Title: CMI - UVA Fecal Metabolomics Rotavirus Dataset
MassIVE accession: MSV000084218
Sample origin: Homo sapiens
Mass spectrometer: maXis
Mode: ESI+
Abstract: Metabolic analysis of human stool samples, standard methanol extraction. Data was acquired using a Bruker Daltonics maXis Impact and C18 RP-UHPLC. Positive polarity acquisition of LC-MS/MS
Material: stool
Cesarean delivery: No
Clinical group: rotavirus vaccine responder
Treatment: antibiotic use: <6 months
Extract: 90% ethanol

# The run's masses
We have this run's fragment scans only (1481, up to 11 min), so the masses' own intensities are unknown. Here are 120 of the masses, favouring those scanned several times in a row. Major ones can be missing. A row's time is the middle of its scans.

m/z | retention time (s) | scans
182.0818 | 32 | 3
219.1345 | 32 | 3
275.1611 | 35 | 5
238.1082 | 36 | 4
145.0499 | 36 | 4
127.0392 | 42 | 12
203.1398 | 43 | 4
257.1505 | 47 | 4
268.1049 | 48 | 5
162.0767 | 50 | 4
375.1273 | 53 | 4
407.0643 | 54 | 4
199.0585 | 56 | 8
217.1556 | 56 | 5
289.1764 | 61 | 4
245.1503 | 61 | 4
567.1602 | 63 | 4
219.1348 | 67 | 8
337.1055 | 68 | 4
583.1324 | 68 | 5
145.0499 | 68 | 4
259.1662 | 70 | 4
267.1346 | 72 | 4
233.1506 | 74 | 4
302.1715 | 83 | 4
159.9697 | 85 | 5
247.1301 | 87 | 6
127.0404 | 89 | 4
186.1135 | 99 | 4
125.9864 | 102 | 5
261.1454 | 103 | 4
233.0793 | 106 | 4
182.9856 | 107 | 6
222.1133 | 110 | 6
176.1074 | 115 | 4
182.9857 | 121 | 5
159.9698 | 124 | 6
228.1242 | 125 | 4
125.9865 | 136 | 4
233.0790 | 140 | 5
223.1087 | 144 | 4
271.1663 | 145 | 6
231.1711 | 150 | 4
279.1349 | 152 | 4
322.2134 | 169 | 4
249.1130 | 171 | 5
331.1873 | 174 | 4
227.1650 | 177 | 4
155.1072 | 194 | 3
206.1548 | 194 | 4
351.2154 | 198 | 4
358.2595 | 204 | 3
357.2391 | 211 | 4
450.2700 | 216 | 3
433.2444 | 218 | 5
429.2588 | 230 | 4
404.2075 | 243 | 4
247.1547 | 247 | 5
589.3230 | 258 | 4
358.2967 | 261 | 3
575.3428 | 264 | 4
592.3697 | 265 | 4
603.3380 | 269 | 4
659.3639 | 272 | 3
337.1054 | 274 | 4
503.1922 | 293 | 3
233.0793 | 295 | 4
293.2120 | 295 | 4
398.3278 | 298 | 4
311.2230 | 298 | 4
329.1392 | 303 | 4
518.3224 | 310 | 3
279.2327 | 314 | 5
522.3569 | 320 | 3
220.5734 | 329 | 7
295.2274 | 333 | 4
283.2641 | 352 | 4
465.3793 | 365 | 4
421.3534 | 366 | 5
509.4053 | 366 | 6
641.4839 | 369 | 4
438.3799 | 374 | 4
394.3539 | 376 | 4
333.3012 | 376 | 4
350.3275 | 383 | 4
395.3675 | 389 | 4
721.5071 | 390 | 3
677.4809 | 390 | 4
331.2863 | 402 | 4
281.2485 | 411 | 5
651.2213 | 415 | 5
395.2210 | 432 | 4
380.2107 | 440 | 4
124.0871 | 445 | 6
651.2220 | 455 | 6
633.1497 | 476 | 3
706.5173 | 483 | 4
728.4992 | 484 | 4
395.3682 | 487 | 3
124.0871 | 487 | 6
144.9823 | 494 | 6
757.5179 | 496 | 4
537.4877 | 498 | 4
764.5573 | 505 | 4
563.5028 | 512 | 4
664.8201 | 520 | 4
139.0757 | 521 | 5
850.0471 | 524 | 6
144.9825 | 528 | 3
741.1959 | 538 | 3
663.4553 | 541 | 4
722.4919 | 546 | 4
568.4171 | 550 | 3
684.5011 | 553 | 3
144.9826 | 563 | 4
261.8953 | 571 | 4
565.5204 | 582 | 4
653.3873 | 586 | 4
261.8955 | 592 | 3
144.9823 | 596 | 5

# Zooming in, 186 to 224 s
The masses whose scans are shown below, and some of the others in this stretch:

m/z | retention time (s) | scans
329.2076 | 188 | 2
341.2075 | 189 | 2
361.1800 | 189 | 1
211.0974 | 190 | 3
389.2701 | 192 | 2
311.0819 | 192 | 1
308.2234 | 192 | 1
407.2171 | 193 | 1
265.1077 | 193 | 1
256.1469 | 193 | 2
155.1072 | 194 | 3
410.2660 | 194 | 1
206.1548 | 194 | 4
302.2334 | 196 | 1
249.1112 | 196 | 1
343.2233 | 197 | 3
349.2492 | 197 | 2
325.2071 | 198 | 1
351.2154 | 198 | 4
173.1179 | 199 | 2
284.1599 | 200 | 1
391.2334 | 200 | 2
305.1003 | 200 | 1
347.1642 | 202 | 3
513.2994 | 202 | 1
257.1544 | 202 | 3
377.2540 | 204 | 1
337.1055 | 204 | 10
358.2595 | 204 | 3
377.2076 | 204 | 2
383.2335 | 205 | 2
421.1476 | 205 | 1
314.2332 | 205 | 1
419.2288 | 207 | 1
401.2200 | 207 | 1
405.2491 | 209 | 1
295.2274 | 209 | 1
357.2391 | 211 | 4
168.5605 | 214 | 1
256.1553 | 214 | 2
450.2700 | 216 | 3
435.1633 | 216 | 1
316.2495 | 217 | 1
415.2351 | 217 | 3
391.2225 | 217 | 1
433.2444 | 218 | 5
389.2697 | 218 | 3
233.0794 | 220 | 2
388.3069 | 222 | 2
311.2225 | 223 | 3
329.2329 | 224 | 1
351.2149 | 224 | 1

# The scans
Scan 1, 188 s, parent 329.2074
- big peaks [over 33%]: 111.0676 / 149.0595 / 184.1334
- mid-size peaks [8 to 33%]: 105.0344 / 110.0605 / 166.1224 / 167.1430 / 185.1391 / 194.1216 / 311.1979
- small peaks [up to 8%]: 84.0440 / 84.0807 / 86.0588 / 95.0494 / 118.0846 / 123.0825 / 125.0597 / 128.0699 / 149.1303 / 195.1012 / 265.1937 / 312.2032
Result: Small ions: 110.0605 C6H8NO+, 84.0440 C4H6NO+.

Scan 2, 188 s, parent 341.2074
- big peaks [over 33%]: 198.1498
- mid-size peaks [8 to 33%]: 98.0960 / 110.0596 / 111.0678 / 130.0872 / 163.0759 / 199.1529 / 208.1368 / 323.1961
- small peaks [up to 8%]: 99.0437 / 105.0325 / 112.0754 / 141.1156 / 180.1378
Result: Mass differences fit H2O to 323.1961. Tentative formulas, best first: C17H29N2O5+, score 0.78. The first would be C17H28N2O5 as [M+H]+. Under C17H29N2O5+: peaks explained: 323.1961 C17H27N2O4+, 198.1498 C11H20NO2+, 180.1378 C11H18NO+, 163.0759 C10H11O2+, 130.0872 C6H12NO2+, 112.0754 C6H10NO+, 110.0596 C6H8NO+, 99.0437 C5H7O2+, 98.0960 C6H12N+.

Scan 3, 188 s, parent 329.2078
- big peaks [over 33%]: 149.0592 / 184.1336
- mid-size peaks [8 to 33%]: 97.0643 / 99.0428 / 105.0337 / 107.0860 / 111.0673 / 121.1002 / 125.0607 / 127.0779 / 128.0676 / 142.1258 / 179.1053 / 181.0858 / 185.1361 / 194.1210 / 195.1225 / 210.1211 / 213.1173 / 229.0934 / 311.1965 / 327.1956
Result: Mass differences fit H2O to 311.1965. Small ions: 125.0607 C7H9O2+, 107.0860 C8H11+.

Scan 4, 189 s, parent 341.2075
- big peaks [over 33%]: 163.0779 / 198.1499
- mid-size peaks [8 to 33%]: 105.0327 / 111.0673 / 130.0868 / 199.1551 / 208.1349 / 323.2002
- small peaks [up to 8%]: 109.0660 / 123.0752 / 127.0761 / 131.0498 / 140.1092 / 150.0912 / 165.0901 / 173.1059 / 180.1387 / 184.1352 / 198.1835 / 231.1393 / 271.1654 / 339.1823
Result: Ion formula probably C17H29N2O5+. Estimated probability 0.68.
Fragment ions:
271.1654: C13H23N2O4+ loss of C4H6O
231.1393: C15H19O2+
198.1499: C11H20NO2+
180.1387: C11H18NO+
150.0912: C9H12NO+
131.0498: C9H7O+
130.0868: C6H12NO2+
127.0761: C7H11O2+
105.0327: C7H5O+

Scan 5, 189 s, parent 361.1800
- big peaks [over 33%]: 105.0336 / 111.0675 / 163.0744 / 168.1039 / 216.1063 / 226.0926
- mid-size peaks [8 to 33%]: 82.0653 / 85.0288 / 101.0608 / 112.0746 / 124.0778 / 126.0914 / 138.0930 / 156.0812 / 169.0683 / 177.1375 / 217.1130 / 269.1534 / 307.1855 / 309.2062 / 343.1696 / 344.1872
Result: Mass differences fit H2O to 343.1696. Small ions: 156.0812 C11H10N+, 101.0608 C5H9O2+, 85.0288 C4H5O2+, 82.0653 C5H8N+.

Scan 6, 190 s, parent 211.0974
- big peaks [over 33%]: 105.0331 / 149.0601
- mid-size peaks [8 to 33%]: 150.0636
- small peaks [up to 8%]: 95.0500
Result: Tentatively 2-(2-Hydroxyethoxy)ethyl benzoate, O=C(OCCOCCO)c1ccccc1 (C11H14O4, [M+H]+). Estimated probability 0.59. Class: Benzene and substituted derivatives. A better scan would help confirm this.
Candidates for C11H14O4 [M+H]+, with the chance of each:
2-(2-Hydroxyethoxy)ethyl benzoate, O=C(OCCOCCO)c1ccccc1 0.59
something else 0.41
Fragment ions:
149.0601: C9H9O2+ loss of C2H6O2
105.0331: C7H5O+
95.0500: C6H7O+

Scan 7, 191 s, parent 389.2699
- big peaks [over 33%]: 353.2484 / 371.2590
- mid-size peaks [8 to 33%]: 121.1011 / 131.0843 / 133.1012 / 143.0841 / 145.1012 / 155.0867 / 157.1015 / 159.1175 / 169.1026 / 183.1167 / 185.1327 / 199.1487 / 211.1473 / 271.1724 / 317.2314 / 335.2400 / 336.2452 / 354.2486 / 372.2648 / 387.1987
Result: Ion formula C24H37O4+; adduct and structure open. Estimated probability 1.00. Class: Steroids and steroid derivatives.
Fragment ions:
371.2590: C24H35O3+ loss of H2O
353.2484: C24H33O2+ loss of 2 H2O
211.1473: C16H19+
199.1487: C15H19+
185.1327: C14H17+
183.1167: C14H15+
159.1175: C12H15+
157.1015: C12H13+
145.1012: C11H13+
133.1012: C10H13+
121.1011: C9H13+

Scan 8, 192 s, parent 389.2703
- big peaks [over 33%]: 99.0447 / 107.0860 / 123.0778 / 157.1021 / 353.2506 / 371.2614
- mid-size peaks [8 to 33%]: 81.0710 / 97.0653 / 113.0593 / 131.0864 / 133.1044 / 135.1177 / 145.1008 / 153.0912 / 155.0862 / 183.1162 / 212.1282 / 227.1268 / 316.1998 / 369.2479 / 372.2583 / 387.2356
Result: Ion formula probably C24H37O4+.

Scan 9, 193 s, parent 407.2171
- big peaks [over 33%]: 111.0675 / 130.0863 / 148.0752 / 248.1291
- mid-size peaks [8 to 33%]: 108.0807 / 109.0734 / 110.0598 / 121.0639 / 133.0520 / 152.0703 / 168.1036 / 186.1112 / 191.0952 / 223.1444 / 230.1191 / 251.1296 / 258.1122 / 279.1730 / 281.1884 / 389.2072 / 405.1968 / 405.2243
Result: Mass differences fit H2O to 389.2072. Small ions: 108.0807 C7H10N+.

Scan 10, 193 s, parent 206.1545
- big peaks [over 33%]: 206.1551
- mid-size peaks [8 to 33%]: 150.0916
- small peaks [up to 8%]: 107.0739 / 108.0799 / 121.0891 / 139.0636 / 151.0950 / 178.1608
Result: Ion formula C13H20NO+; adduct and structure open. Estimated probability 0.99.
Fragment ions:
206.1551: C13H20NO+ precursor
150.0916: C9H12NO+ loss of C4H8
121.0891: C8H11N+•

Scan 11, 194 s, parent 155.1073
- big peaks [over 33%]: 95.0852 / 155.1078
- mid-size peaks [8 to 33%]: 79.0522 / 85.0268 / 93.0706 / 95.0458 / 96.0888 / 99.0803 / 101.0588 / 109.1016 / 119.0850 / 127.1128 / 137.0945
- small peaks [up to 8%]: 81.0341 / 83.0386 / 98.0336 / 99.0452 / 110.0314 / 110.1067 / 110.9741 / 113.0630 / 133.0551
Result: Likely formula C9H14O2 ([M+H]+, ion C9H15O2+). Estimated probability 0.92. Class: Lactones. A better scan would help confirm this.
Candidates for C9H14O2 [M+H]+, with the chance of each:
Octahydrocoumarin, trans-(-)-, O=C1CCC2CCCCC2O1 0.30
5-pent-1-enyloxolan-2-one, CCCC=CC1CCC(=O)O1 0.16
5-(3-methylbut-1-enyl)oxolan-2-one, CC(C)C=CC1CCC(=O)O1 0.04
5-(2,2-dimethylcyclopropyl)oxolan-2-one, CC1(C)CC1C1CCC(=O)O1 0.03
something else 0.47
Fragment ions:
155.1078: C9H15O2+ precursor
127.1128: C8H15O+ loss of CO
119.0850: C9H11+ loss of 2 H2O
109.1016: C8H13+ loss of CH2O2
99.0803: C6H11O+ loss of C3H4O
95.0852: C7H11+ loss of C2H4O2
93.0706: C7H9+ loss of C2H6O2
81.0341: C5H5O+ loss of C4H10O

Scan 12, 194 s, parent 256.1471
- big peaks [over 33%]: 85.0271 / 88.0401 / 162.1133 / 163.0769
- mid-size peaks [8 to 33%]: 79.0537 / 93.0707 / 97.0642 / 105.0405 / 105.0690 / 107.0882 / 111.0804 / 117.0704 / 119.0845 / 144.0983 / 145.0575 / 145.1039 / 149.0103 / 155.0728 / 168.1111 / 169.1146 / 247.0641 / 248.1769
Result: Small ions: 93.0707 C7H9+, 79.0537 C6H7+.

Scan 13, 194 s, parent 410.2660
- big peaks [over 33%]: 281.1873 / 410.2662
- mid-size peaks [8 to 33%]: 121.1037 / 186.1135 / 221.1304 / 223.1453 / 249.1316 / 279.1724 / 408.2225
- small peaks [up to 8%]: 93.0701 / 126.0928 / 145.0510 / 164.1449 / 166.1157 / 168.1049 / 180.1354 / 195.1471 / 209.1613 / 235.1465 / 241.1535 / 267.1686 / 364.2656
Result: Ion formula probably C21H36N3O5+. Estimated probability 0.58.
Candidates for C21H35N3O5 [M+H]+, with the chance of each:
CC1CC(C)(C)CC2(C1)NC(=O)N(CC(=O)OCC(=O)N(C(C)C)C(C)C)C2=O 0.21
CCC(CC)NC(=O)C(C)OC(=O)CN1C(=O)NC2(CC(C)CC(C)(C)C2)C1=O 0.12
something else 0.67
Fragment ions:
410.2662: C21H36N3O5+ precursor
281.1873: C15H25N2O3+
279.1724: C18H21N3+•
223.1453: C12H19N2O2+
186.1135: C9H16NO3+
180.1354: C6H18N3O3+
93.0701: C7H9+

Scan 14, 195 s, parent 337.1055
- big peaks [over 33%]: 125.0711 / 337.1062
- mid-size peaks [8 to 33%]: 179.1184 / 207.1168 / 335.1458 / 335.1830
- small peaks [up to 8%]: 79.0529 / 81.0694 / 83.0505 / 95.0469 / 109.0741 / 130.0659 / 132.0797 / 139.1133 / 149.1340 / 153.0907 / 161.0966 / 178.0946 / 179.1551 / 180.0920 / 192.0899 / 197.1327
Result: Ion formula C18H18NaO5+; adduct and structure open. This ion alone may not settle the call.

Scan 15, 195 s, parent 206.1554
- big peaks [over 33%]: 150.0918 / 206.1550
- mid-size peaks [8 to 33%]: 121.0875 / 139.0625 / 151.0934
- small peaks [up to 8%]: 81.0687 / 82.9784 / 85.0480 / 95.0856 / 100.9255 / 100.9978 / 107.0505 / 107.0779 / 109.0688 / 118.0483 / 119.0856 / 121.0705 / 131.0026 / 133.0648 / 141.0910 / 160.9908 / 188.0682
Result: Ion formula C13H20NO+; adduct and structure open. A better scan would help confirm this.

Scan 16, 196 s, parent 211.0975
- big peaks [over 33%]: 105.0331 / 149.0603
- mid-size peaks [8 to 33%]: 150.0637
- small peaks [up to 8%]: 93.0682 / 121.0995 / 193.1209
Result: Tentatively 2-(2-Hydroxyethoxy)ethyl benzoate, O=C(OCCOCCO)c1ccccc1 (C11H14O4, [M+H]+). Estimated probability 0.60. Class: Benzene and substituted derivatives. A better scan would help confirm this.
Candidates for C11H14O4 [M+H]+, with the chance of each:
2-(2-Hydroxyethoxy)ethyl benzoate, O=C(OCCOCCO)c1ccccc1 0.60
something else 0.40
Fragment ions:
149.0603: C9H9O2+ loss of C2H6O2
105.0331: C7H5O+

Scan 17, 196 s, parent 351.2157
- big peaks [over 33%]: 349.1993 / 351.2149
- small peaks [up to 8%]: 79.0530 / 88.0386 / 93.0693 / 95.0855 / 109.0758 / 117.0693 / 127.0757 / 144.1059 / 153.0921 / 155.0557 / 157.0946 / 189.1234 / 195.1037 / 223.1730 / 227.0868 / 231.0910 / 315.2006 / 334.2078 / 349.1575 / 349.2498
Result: Ion formula probably C18H32NaO5+. A better scan would help confirm this.

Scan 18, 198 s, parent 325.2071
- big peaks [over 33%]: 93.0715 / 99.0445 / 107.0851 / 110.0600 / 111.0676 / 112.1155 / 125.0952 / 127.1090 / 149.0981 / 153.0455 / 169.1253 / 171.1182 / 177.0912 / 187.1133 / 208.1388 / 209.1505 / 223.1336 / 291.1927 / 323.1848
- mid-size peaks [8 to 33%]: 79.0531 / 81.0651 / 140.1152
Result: Small ions: 107.0851 C8H11+, 99.0445 C5H7O2+.

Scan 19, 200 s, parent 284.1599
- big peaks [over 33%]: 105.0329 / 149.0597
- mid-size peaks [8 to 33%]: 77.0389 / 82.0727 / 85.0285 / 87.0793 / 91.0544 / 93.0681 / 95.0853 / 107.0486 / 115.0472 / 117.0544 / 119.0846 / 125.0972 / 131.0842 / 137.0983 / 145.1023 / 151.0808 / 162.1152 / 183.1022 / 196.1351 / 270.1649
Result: Small ions: 125.0972 C8H13O+, 117.0544 C5H9O3+, 95.0853 C7H11+, 91.0544 C7H7+, 85.0285 C4H5O2+, 77.0389 C6H5+.

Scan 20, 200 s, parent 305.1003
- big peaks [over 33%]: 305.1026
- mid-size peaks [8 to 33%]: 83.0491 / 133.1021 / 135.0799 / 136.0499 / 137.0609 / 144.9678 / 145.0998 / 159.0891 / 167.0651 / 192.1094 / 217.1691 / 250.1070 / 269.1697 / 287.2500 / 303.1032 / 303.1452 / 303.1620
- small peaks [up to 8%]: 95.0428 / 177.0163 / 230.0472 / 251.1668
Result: Small ions: 133.1021 C10H13+.

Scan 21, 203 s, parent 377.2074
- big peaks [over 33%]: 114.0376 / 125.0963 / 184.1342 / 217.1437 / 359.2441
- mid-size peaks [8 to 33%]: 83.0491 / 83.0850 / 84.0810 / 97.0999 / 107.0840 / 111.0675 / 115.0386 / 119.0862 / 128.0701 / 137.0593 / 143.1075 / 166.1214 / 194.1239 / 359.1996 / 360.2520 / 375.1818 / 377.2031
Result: Small ions: 143.1075 C8H15O2+, 119.0862 C9H11+, 84.0810 C5H10N+, 83.0850 C6H11+.

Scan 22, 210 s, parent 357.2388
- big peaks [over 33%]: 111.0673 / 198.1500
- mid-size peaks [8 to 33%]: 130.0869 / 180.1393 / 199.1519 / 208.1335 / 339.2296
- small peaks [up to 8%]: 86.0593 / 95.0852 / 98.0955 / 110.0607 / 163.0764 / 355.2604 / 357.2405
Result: Likely formula C18H32N2O5 ([M+H]+, ion C18H33N2O5+). Estimated probability 0.88. Class: Carboxylic acids and derivatives.
Fragment ions:
357.2405: C18H33N2O5+ precursor
339.2296: C18H31N2O4+ loss of H2O
208.1335: C12H18NO2+
198.1500: C11H20NO2+
180.1393: C11H18NO+
163.0764: C10H11O2+
130.0869: C6H12NO2+
110.0607: C6H8NO+
95.0852: C7H11+
86.0593: C4H8NO+

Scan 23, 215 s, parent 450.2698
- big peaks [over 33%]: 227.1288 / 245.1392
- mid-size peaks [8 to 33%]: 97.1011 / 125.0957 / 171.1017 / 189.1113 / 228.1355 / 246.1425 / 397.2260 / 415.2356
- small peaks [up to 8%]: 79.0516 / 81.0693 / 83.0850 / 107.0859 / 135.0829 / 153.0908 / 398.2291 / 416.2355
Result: Ion formula probably C21H40NO9+.
Fragment ions:
245.1392: C12H21O5+
227.1288: C12H19O4+
189.1113: C9H17O4+
171.1017: C9H15O3+
153.0908: C9H13O2+
125.0957: C8H13O+
107.0859: C8H11+
97.1011: C7H13+
83.0850: C6H11+
81.0693: C6H9+

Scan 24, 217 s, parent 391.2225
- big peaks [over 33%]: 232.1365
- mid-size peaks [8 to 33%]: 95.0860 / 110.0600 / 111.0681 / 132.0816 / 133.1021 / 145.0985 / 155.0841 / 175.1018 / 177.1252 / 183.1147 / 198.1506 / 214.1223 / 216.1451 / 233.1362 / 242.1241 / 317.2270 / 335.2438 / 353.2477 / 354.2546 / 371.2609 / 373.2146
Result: Small ions: 133.1021 C10H13+, 132.0816 C9H10N+, 95.0860 C7H11+.

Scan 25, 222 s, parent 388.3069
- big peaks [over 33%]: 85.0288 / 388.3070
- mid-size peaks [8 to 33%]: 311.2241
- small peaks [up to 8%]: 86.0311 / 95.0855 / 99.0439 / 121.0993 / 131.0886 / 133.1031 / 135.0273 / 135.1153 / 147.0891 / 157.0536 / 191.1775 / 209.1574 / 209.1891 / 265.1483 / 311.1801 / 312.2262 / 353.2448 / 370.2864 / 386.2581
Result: Ion formula C21H42NO5+; adduct and structure open. Estimated probability 0.94.
Fragment ions:
388.3070: C21H42NO5+ precursor
209.1891: C14H25O+
99.0439: C5H7O2+
95.0855: C7H11+
85.0288: C4H5O2+

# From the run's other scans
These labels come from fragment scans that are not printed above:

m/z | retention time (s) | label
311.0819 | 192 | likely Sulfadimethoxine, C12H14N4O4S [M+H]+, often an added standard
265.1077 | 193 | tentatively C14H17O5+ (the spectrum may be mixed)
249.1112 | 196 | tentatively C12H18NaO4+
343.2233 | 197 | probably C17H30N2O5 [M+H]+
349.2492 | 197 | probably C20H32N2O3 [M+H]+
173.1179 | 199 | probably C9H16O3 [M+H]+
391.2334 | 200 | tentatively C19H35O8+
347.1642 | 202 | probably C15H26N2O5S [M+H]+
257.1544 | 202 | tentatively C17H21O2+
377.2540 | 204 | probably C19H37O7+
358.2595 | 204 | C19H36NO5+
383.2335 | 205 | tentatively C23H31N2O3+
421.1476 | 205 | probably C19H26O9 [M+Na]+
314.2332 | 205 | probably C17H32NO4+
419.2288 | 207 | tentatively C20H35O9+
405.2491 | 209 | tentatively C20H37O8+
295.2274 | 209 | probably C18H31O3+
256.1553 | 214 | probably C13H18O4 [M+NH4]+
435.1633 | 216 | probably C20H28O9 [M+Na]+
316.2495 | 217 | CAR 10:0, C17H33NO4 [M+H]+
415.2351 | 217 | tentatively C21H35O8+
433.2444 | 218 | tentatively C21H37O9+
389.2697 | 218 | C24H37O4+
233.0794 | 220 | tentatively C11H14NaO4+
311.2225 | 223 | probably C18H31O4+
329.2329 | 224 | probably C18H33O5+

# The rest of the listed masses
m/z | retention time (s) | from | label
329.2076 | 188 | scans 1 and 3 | not assigned
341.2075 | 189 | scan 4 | tentatively C17H29N2O5+
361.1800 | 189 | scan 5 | not assigned
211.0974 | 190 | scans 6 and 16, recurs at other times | tentatively 2-(2-Hydroxyethoxy)ethyl benzoate, C11H14O4 [M+H]+, usually a lab contaminant (perhaps background, or a peak's tail)
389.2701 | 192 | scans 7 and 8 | C24H37O4+
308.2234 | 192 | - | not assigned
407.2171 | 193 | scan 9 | not assigned
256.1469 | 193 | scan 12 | not assigned
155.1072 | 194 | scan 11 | probably C9H14O2 [M+H]+
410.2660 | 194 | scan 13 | tentatively C21H36N3O5+
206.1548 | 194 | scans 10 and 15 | C13H20NO+
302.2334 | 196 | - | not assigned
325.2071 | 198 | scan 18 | not assigned
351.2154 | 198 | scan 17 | tentatively C18H32NaO5+
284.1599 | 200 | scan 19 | not assigned
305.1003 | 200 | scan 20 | not assigned
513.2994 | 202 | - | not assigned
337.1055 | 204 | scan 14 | probably C18H18NaO5+
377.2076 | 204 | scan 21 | not assigned
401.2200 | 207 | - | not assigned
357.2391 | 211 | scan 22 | probably C18H32N2O5 [M+H]+
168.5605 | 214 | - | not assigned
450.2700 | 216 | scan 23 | tentatively C21H40NO9+
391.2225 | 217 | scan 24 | not assigned
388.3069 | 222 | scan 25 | C21H42NO5+
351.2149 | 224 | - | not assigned